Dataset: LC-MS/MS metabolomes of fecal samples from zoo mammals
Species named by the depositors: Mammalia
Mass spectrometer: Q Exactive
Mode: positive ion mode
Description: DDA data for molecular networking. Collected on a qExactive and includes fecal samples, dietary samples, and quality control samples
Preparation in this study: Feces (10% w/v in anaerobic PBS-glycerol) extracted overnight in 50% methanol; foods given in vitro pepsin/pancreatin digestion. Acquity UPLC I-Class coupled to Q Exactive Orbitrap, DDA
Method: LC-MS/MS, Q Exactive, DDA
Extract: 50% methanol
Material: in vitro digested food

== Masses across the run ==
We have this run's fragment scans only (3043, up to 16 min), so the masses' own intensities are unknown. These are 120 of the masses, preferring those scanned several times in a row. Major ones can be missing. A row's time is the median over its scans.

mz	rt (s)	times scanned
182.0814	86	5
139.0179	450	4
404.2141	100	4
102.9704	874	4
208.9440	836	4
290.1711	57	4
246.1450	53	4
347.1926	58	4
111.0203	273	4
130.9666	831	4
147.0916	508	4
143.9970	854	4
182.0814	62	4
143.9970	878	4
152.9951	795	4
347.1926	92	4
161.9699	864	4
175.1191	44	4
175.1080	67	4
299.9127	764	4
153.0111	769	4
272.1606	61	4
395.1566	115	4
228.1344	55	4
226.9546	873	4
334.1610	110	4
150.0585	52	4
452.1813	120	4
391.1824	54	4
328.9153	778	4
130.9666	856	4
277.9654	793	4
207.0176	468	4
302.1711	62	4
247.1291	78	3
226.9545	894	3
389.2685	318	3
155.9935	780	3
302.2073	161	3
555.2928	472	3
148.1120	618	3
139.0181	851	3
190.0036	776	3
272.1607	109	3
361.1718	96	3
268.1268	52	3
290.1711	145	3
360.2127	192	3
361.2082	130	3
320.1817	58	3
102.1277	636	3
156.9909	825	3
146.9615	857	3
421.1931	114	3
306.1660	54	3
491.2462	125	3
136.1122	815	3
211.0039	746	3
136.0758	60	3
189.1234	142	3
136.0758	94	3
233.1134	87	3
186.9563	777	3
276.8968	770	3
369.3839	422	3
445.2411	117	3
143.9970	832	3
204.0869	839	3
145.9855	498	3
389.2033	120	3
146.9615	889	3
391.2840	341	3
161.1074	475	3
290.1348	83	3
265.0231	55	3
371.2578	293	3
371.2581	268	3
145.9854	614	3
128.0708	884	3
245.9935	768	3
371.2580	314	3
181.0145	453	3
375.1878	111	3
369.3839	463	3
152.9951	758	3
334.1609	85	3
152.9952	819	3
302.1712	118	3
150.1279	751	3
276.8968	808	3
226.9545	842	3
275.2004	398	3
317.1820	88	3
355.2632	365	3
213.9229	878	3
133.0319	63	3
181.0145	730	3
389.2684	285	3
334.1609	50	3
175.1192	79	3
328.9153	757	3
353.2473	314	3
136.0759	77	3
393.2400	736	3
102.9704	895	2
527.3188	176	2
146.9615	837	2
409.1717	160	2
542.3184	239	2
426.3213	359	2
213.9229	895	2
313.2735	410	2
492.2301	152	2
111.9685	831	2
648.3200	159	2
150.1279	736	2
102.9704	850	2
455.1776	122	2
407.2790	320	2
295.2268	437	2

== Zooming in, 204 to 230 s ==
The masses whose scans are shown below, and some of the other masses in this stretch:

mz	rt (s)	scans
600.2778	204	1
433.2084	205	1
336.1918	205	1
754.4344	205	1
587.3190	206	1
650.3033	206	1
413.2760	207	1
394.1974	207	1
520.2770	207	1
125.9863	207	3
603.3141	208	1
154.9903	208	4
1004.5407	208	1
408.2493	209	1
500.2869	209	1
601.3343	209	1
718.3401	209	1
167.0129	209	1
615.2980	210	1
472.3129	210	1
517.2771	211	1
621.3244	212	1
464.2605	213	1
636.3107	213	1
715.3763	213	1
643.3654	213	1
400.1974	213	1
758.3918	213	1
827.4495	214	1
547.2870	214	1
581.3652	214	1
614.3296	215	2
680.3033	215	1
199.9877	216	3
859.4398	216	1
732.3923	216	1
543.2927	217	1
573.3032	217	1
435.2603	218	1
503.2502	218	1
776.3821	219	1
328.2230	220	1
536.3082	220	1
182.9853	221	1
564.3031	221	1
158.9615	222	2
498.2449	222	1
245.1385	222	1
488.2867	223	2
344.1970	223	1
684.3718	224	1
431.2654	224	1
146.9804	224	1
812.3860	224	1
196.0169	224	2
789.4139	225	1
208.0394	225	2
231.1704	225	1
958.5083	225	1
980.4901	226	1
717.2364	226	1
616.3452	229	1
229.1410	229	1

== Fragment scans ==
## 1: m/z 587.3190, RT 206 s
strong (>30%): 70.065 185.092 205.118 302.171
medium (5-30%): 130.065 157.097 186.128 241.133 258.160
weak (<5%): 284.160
Composition C29H43N6O7+; not identified further. Likely class: Polypeptides.
Peaks: 302.171 = C13H24N3O5+; 284.160 = C13H22N3O4+; 258.160 = C15H20N3O+; 241.133 = C15H17N2O+; 205.118 = C8H17N2O4+; 186.128 = C13H16N+; 185.092 = C8H13N2O3+; 157.097 = C7H13N2O2+; 130.065 = C9H8N+; 70.065 = C4H8N+

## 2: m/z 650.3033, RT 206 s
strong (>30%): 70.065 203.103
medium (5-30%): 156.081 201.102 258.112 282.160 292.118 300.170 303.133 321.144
Likely formula C30H43N5O11 ([M+H]+, ion C30H44N5O11+).
Peaks: 321.144 = C16H21N2O5+; 303.133 = C16H19N2O4+; 300.170 = C17H22N3O2+; 292.118 = C15H18NO5+; 282.160 = C17H20N3O+; 258.112 = C15H16NO3+; 203.103 = C8H15N2O4+; 201.102 = C12H13N2O+; 156.081 = C11H10N+; 70.065 = C4H8N+

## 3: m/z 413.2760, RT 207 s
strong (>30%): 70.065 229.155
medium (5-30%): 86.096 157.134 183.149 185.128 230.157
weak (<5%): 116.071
Likely formula C20H36N4O5 ([M+H]+, ion C20H37N4O5+).
Peaks: 229.155 = C11H21N2O3+; 185.128 = C9H17N2O2+; 183.149 = C10H19N2O+; 157.134 = C8H17N2O+; 86.096 = C5H12N+; 70.065 = C4H8N+

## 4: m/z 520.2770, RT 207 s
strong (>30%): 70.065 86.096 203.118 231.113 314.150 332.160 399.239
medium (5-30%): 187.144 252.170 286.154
Likely formula C25H37N5O7 ([M+H]+, ion C25H38N5O7+).
Peaks: 399.239 = C22H31N4O3+; 332.160 = C17H22N3O4+; 314.150 = C17H20N3O3+; 286.154 = C16H20N3O2+; 252.170 = C13H22N3O2+; 231.113 = C13H15N2O2+; 203.118 = C12H15N2O+; 187.144 = C9H19N2O2+; 86.096 = C5H12N+; 70.065 = C4H8N+

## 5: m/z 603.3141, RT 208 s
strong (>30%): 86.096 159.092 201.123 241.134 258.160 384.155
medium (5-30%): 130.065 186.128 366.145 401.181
Likely formula C29H42N6O8 ([M+H]+, ion C29H43N6O8+).
Peaks: 401.181 = C20H25N4O5+; 384.155 = C20H22N3O5+; 366.145 = C20H20N3O4+; 258.160 = C15H20N3O+; 241.134 = C15H17N2O+; 201.123 = C9H17N2O3+; 186.128 = C13H16N+; 159.092 = C10H11N2+; 130.065 = C9H8N+; 86.096 = C5H12N+
Candidates for C29H42N6O8 [M+H]+, with the chance of each: CCC(C)C(NC(=O)C(CC(=O)O)NC(=O)C(NC(=O)C(N)Cc1c[nH]c2ccccc12)C(C)C)C(=O)NC(C)C(=O)O (in silico) (0.08); CC(C)CC(NC(=O)C(CC(=O)O)NC(=O)C(NC(=O)C(N)Cc1c[nH]c2ccccc12)C(C)C)C(=O)NC(C)C(=O)O (in silico) (0.07); other (0.85)

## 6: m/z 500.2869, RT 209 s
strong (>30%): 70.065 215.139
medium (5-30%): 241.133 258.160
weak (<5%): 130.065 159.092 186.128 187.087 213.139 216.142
Composition C26H38N5O5+; not identified further. Likely class: Polypeptides.
Peaks: 258.160 = C15H20N3O+; 241.133 = C15H17N2O+; 215.139 = C10H19N2O3+; 186.128 = C13H16N+; 70.065 = C4H8N+

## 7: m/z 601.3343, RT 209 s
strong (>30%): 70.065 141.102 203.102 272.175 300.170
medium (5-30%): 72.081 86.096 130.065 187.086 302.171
Composition C30H45N6O7+; not identified further. Likely class: Polypeptides.
Peaks: 302.171 = C13H24N3O5+; 300.170 = C17H22N3O2+; 272.175 = C16H22N3O+; 203.102 = C8H15N2O4+; 187.086 = C11H11N2O+; 141.102 = C7H13N2O+; 130.065 = C9H8N+; 86.096 = C5H12N+; 72.081 = C4H10N+; 70.065 = C4H8N+

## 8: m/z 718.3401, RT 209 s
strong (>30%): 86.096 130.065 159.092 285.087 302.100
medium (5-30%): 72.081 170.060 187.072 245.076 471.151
Likely formula C33H47N7O11 ([M+H]+, ion C33H48N7O11+). Likely class: Polypeptides.
Peaks: 471.151 = C22H23N4O8+; 302.100 = C12H12N7O3+; 285.087 = C15H13N2O4+; 245.076 = C7H11N5O5+•; 170.060 = C11H8NO+; 159.092 = C10H11N2+; 130.065 = C9H8N+; 86.096 = C5H12N+; 72.081 = C4H10N+
Candidates for C33H47N7O11 [M+H]+, with the chance of each: CC(C)CC(NC(=O)CNC(=O)C(CCC(=O)O)NC(=O)C(CC(=O)O)NC(=O)C(N)Cc1c[nH]c2ccccc12)C(=O)NC(C(=O)O)C(C)C (in silico) (0.12); other (0.88)

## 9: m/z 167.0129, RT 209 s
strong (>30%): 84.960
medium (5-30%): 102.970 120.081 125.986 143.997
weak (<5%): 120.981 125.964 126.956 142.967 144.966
Likely inorganic or metal-containing ion.

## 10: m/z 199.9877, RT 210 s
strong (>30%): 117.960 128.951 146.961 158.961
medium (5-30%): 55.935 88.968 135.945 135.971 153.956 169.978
Likely inorganic or metal-containing ion.

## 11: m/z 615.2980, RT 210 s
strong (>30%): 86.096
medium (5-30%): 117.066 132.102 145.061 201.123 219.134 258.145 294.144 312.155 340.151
Small ions: 145.061 C5H9N2O3+, 132.102 C6H14NO2+, 117.066 C4H9N2O2+, 86.096 C5H12N+. Often a marker: 86.096 (leucine or isoleucine immonium); isomers are possible. Candidate ion formulas, none certain: C26H43N6O11+ 0.08. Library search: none.

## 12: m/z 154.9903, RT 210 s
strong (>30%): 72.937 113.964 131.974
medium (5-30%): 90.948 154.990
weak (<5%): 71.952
Likely inorganic or metal-containing ion.

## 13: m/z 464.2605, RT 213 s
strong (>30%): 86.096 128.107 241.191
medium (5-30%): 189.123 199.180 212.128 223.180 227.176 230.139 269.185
Small ions: 128.107 C7H14NO+, 86.096 C5H12N+. Often a marker: 86.096 (leucine or isoleucine immonium); isomers are possible. Formula: undetermined. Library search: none.

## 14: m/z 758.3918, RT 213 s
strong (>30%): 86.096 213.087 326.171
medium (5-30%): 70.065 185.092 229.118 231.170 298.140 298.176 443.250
Likely formula C33H55N7O13 ([M+H]+, ion C33H56N7O13+).
Peaks: 326.171 = C15H24N3O5+; 298.176 = C14H24N3O4+; 298.140 = C13H20N3O5+; 231.170 = C11H23N2O3+; 229.118 = C10H17N2O4+; 213.087 = C9H13N2O4+; 185.092 = C8H13N2O3+; 86.096 = C5H12N+; 70.065 = C4H8N+

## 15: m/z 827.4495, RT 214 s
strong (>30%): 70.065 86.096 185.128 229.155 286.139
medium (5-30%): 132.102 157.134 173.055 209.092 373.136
Tentative composition C37H63N8O13+.
Peaks: 286.139 = C12H20N3O5+; 229.155 = C11H21N2O3+; 209.092 = C10H13N2O3+; 185.128 = C9H17N2O2+; 173.055 = C6H9N2O4+; 157.134 = C8H17N2O+; 132.102 = C6H14NO2+; 86.096 = C5H12N+; 70.065 = C4H8N+

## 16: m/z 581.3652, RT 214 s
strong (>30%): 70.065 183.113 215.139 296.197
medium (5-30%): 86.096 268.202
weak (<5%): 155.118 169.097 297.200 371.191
Likely formula C28H48N6O7 ([M+H]+, ion C28H49N6O7+). Likely class: Polypeptides. This scan alone may not settle the call.
Peaks: 296.197 = C15H26N3O3+; 268.202 = C14H26N3O2+; 215.139 = C10H19N2O3+; 183.113 = C9H15N2O2+; 169.097 = C8H13N2O2+; 155.118 = C8H15N2O+; 86.096 = C5H12N+; 70.065 = C4H8N+

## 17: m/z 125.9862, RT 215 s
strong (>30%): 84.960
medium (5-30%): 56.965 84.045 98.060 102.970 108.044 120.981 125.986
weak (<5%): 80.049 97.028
Reads as calcium adduct ion (CaC3H4NO2+).

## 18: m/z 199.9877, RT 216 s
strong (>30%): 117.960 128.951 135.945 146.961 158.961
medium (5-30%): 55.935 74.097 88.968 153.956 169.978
Likely inorganic or metal-containing ion.

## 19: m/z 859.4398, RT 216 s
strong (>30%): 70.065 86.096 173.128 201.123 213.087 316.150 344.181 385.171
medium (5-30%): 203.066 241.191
Likely formula C37H62N8O15 ([M+H]+, ion C37H63N8O15+).
Peaks: 344.181 = C15H26N3O6+; 316.150 = C13H22N3O6+; 241.191 = C13H25N2O2+; 213.087 = C9H13N2O4+; 203.066 = C7H11N2O5+; 201.123 = C9H17N2O3+; 173.128 = C8H17N2O2+; 86.096 = C5H12N+; 70.065 = C4H8N+

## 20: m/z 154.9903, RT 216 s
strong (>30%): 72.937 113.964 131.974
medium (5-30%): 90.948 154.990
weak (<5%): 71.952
Likely inorganic or metal-containing ion.

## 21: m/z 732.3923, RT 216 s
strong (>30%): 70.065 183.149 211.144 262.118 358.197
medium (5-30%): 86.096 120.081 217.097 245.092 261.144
Small ions: 120.081 C8H10N+, 86.096 C5H12N+, 70.065 C4H8N+. Often a marker: 120.081 (phenylalanine immonium), 86.096 (leucine or isoleucine immonium), 70.065 (proline immonium); isomers are possible. Formula: undetermined. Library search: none.

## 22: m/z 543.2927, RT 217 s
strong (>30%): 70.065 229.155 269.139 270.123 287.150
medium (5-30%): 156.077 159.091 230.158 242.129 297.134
Likely formula C27H38N6O6 ([M+H]+, ion C27H39N6O6+).
Peaks: 297.134 = C16H17N4O2+; 287.150 = C15H19N4O2+; 270.123 = C15H16N3O2+; 269.139 = C15H17N4O+; 242.129 = C14H16N3O+; 229.155 = C11H21N2O3+; 159.091 = C10H11N2+; 156.077 = C6H10N3O2+; 70.065 = C4H8N+

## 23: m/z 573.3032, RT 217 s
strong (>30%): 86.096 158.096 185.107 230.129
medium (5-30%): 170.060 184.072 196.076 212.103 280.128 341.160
Likely formula C28H40N6O7 ([M+H]+, ion C28H41N6O7+). This scan alone may not settle the call.
Peaks: 280.128 = C13H18N3O4+; 230.129 = C13H16N3O+; 212.103 = C9H14N3O3+; 196.076 = C13H10NO+; 185.107 = C12H13N2+; 170.060 = C11H8NO+; 158.096 = C11H12N+; 86.096 = C5H12N+
Candidates for C28H40N6O7 [M+H]+, with the chance of each: CCC(C)C(NC(=O)C(NC(=O)C(Cc1c[nH]c2ccccc12)NC(=O)C1CCCN1C(=O)CN)C(C)O)C(=O)O (in silico) (0.08); CCC(C)C(NC(=O)C(Cc1c[nH]c2ccccc12)NC(=O)C(NC(=O)CNC(=O)C1CCCN1)C(C)O)C(=O)O (0.06); other (0.86)

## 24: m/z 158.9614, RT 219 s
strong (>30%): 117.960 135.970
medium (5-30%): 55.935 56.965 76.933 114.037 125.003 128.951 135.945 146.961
Likely salt cluster ion.

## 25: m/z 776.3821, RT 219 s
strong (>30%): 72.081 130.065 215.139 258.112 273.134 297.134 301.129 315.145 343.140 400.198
Tentative composition C36H54N7O12+.
Peaks: 301.129 = C15H17N4O3+; 273.134 = C14H17N4O2+; 258.112 = C15H16NO3+; 215.139 = C10H19N2O3+; 130.065 = C9H8N+; 72.081 = C4H10N+

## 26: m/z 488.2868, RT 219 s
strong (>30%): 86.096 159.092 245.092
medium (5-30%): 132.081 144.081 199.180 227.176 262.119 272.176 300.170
Likely formula C25H37N5O5 ([M+H]+, ion C25H38N5O5+). Likely class: Polypeptides.
Peaks: 300.170 = C17H22N3O2+; 272.176 = C16H22N3O+; 262.119 = C13H16N3O3+; 245.092 = C13H13N2O3+; 227.176 = C12H23N2O2+; 199.180 = C11H23N2O+; 159.092 = C10H11N2+; 144.081 = C10H10N+; 132.081 = C9H10N+; 86.096 = C5H12N+
Candidates for C25H37N5O5 [M+H]+, with the chance of each: CCCCC(NC(=O)C(N)CC(C)C)C(=O)NC(Cc1c[nH]c2ccccc12)C(=O)NCC(=O)O (0.05); CCC(C)C(N)C(=O)NC(C(=O)NC(Cc1c[nH]c2ccccc12)C(=O)NCC(=O)O)C(C)CC (in silico) (0.03); CCC(C)C(NC(=O)C(N)CC(C)C)C(=O)NC(Cc1c[nH]c2ccccc12)C(=O)NCC(=O)O (in silico) (0.03); CCC(C)C(N)C(=O)NC(CC(C)C)C(=O)NC(Cc1c[nH]c2ccccc12)C(=O)NCC(=O)O (in silico) (0.03); other (0.86)

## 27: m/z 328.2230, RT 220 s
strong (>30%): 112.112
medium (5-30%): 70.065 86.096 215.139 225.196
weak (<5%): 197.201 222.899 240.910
Likely formula C16H29N3O4 ([M+H]+, ion C16H30N3O4+).
Peaks: 225.196 = C13H25N2O+; 215.139 = C10H19N2O3+; 112.112 = C7H14N+; 86.096 = C5H12N+; 70.065 = C4H8N+

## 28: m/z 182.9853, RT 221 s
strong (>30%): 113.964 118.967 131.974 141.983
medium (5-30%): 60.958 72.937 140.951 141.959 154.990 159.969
Likely inorganic or metal-containing ion.

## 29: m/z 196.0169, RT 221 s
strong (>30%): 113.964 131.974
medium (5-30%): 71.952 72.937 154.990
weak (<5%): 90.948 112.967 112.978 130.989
Likely inorganic or metal-containing ion.

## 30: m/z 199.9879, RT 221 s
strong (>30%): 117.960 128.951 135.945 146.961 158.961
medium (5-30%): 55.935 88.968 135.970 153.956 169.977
Likely inorganic or metal-containing ion.

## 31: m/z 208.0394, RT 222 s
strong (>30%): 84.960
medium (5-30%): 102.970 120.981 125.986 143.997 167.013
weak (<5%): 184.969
Reads as calcium adduct ion (CaC7H10N3O2+).

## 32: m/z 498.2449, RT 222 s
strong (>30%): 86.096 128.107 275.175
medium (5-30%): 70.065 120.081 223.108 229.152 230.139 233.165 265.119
Likely formula C23H35N3O9 ([M+H]+, ion C23H36N3O9+).
Peaks: 275.175 = C16H23N2O2+; 265.119 = C13H17N2O4+; 233.165 = C14H21N2O+; 230.139 = C11H20NO4+; 223.108 = C11H15N2O3+; 128.107 = C7H14NO+; 120.081 = C8H10N+; 86.096 = C5H12N+; 70.065 = C4H8N+

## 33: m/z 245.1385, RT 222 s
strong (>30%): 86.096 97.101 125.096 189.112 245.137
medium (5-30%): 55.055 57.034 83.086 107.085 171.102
Small ions: 171.102 C9H15O3+, 125.096 C8H13O+, 107.085 C8H11+, 97.101 C7H13+, 86.096 C5H12N+, 83.086 C6H11+, 57.034 C3H5O+, 55.055 C4H7+. Often a marker: 86.096 (leucine or isoleucine immonium); isomers are possible. Formula: undetermined. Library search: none.

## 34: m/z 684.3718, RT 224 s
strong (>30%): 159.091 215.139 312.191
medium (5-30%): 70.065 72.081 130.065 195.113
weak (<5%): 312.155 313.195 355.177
Tentative composition C34H50N7O8+. This ion alone may not settle the call.
Peaks: 312.191 = C15H26N3O4+; 215.139 = C10H19N2O3+; 195.113 = C10H15N2O2+; 159.091 = C10H11N2+; 130.065 = C9H8N+; 72.081 = C4H10N+; 70.065 = C4H8N+

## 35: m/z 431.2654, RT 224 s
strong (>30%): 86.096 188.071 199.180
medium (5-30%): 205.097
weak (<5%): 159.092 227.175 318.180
Likely formula C23H34N4O4 ([M+H]+, ion C23H35N4O4+). Likely class: Polypeptides.
Peaks: 205.097 = C11H13N2O2+; 199.180 = C11H23N2O+; 188.071 = C11H10NO2+; 159.092 = C10H11N2+; 86.096 = C5H12N+
Candidates for C23H34N4O4 [M+H]+, with the chance of each: CC(C)CC(N)C(=O)NC(CC(C)C)C(=O)NC(Cc1c[nH]c2ccccc12)C(=O)O (0.17); CCC(C)C(N)C(=O)NC(CC(C)C)C(=O)NC(Cc1c[nH]c2ccccc12)C(=O)O (0.12); CCC(C)C(NC(=O)C(N)CC(C)C)C(=O)NC(Cc1c[nH]c2ccccc12)C(=O)O (0.10); CCC(C)C(N)C(=O)NC(C(=O)NC(Cc1c[nH]c2ccccc12)C(=O)O)C(C)CC (0.08); other (0.53)

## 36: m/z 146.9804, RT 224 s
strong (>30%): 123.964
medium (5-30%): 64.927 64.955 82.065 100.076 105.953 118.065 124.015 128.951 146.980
Likely inorganic or metal-containing ion. This scan alone may not settle the call.

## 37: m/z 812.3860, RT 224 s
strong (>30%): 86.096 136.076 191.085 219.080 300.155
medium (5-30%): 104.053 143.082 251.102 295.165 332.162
Small ions: 143.082 C6H11N2O2+, 136.076 C8H10NO+, 86.096 C5H12N+. Often a marker: 136.076 (tyrosine immonium), 86.096 (leucine or isoleucine immonium); isomers are possible. Formula: undetermined. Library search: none.

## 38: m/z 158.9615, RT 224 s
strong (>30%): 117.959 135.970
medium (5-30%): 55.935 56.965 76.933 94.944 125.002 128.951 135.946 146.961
Likely salt cluster ion.

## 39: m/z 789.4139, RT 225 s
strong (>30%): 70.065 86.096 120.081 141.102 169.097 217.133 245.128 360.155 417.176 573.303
Tentative composition C37H57N8O11+.
Peaks: 360.155 = C18H22N3O5+; 245.128 = C14H17N2O2+; 217.133 = C13H17N2O+; 169.097 = C8H13N2O2+; 141.102 = C7H13N2O+; 120.081 = C8H10N+; 86.096 = C5H12N+; 70.065 = C4H8N+

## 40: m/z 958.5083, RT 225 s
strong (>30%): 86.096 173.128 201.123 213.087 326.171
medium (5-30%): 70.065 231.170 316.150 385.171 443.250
Tentative composition C42H72N9O16+.
Peaks: 326.171 = C15H24N3O5+; 316.150 = C13H22N3O6+; 231.170 = C11H23N2O3+; 213.087 = C9H13N2O4+; 201.123 = C9H17N2O3+; 173.128 = C8H17N2O2+; 86.096 = C5H12N+; 70.065 = C4H8N+

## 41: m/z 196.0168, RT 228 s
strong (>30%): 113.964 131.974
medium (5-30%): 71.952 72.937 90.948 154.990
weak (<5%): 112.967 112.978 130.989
Likely inorganic or metal-containing ion.

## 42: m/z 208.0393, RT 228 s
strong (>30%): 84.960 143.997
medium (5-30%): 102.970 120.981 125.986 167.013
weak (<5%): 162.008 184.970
Reads as calcium adduct ion (CaC7H10N3O2+).

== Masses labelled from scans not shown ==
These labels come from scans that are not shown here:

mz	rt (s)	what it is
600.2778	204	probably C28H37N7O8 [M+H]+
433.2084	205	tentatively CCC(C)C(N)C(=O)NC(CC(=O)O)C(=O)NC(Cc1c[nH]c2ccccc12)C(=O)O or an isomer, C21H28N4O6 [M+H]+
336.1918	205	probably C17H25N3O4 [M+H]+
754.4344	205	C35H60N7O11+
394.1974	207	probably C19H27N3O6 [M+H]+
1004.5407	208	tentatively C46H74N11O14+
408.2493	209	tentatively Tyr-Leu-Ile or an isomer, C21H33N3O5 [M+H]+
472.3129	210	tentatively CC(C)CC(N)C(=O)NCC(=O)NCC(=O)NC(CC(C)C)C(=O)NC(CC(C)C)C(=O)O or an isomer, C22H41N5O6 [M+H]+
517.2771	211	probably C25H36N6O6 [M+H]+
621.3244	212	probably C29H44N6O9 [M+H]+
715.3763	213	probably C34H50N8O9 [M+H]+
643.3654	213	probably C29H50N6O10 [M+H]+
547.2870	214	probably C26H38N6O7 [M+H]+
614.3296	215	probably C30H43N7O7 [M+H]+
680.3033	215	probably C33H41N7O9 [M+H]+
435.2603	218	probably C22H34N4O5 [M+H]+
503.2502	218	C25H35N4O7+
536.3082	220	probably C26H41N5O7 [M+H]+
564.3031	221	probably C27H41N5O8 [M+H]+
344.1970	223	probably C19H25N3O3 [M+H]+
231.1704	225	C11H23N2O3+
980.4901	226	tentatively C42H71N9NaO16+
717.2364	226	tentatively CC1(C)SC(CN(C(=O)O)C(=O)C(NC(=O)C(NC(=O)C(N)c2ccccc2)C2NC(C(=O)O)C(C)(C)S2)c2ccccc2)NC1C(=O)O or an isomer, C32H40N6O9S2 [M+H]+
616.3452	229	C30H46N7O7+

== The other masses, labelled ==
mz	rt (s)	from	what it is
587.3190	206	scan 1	C29H43N6O7+
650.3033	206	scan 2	probably C30H43N5O11 [M+H]+
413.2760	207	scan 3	probably C20H36N4O5 [M+H]+
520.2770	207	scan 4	probably C25H37N5O7 [M+H]+
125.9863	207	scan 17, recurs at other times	probably a calcium adduct ion (perhaps background, or a peak's tail)
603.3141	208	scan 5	probably C29H42N6O8 [M+H]+
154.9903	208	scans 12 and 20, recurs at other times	probably an inorganic or metal-containing ion (perhaps background, or a peak's tail)
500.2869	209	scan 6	C26H38N5O5+
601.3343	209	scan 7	C30H45N6O7+
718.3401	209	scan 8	probably C33H47N7O11 [M+H]+
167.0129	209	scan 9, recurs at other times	probably an inorganic or metal-containing ion (perhaps background, or a peak's tail)
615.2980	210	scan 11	unassigned
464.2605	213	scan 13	unassigned
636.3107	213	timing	probably [M+Na]+ of the molecule that gives 614.3296 (C30H43N7O7)
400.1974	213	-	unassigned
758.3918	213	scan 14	probably C33H55N7O13 [M+H]+
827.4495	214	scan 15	tentatively C37H63N8O13+
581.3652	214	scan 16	probably C28H48N6O7 [M+H]+
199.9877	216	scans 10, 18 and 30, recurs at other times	probably an inorganic or metal-containing ion (perhaps background, or a peak's tail)
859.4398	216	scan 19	probably C37H62N8O15 [M+H]+
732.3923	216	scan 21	unassigned
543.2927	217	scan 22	probably C27H38N6O6 [M+H]+
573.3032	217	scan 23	probably C28H40N6O7 [M+H]+
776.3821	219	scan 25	tentatively C36H54N7O12+
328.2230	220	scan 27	probably C16H29N3O4 [M+H]+
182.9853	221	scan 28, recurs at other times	probably an inorganic or metal-containing ion (perhaps background, or a peak's tail)
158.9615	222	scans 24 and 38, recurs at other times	probably a salt cluster ion (perhaps background, or a peak's tail)
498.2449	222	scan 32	probably C23H35N3O9 [M+H]+
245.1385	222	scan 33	unassigned
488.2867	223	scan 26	probably C25H37N5O5 [M+H]+
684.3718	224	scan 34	tentatively C34H50N7O8+
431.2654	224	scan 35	probably C23H34N4O4 [M+H]+
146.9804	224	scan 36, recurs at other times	probably an inorganic or metal-containing ion (perhaps background, or a peak's tail)
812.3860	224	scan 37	unassigned
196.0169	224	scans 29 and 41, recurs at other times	probably an inorganic or metal-containing ion (perhaps background, or a peak's tail)
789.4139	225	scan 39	tentatively C37H57N8O11+
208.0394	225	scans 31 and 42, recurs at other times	probably a calcium adduct ion (perhaps background, or a peak's tail)
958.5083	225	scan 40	tentatively C42H72N9O16+
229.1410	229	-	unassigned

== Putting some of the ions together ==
- At 215 s, 2 masses probably come from one molecule, C30H43N7O7: 614.3296 [M+H]+ and 636.3107 [M+Na]+.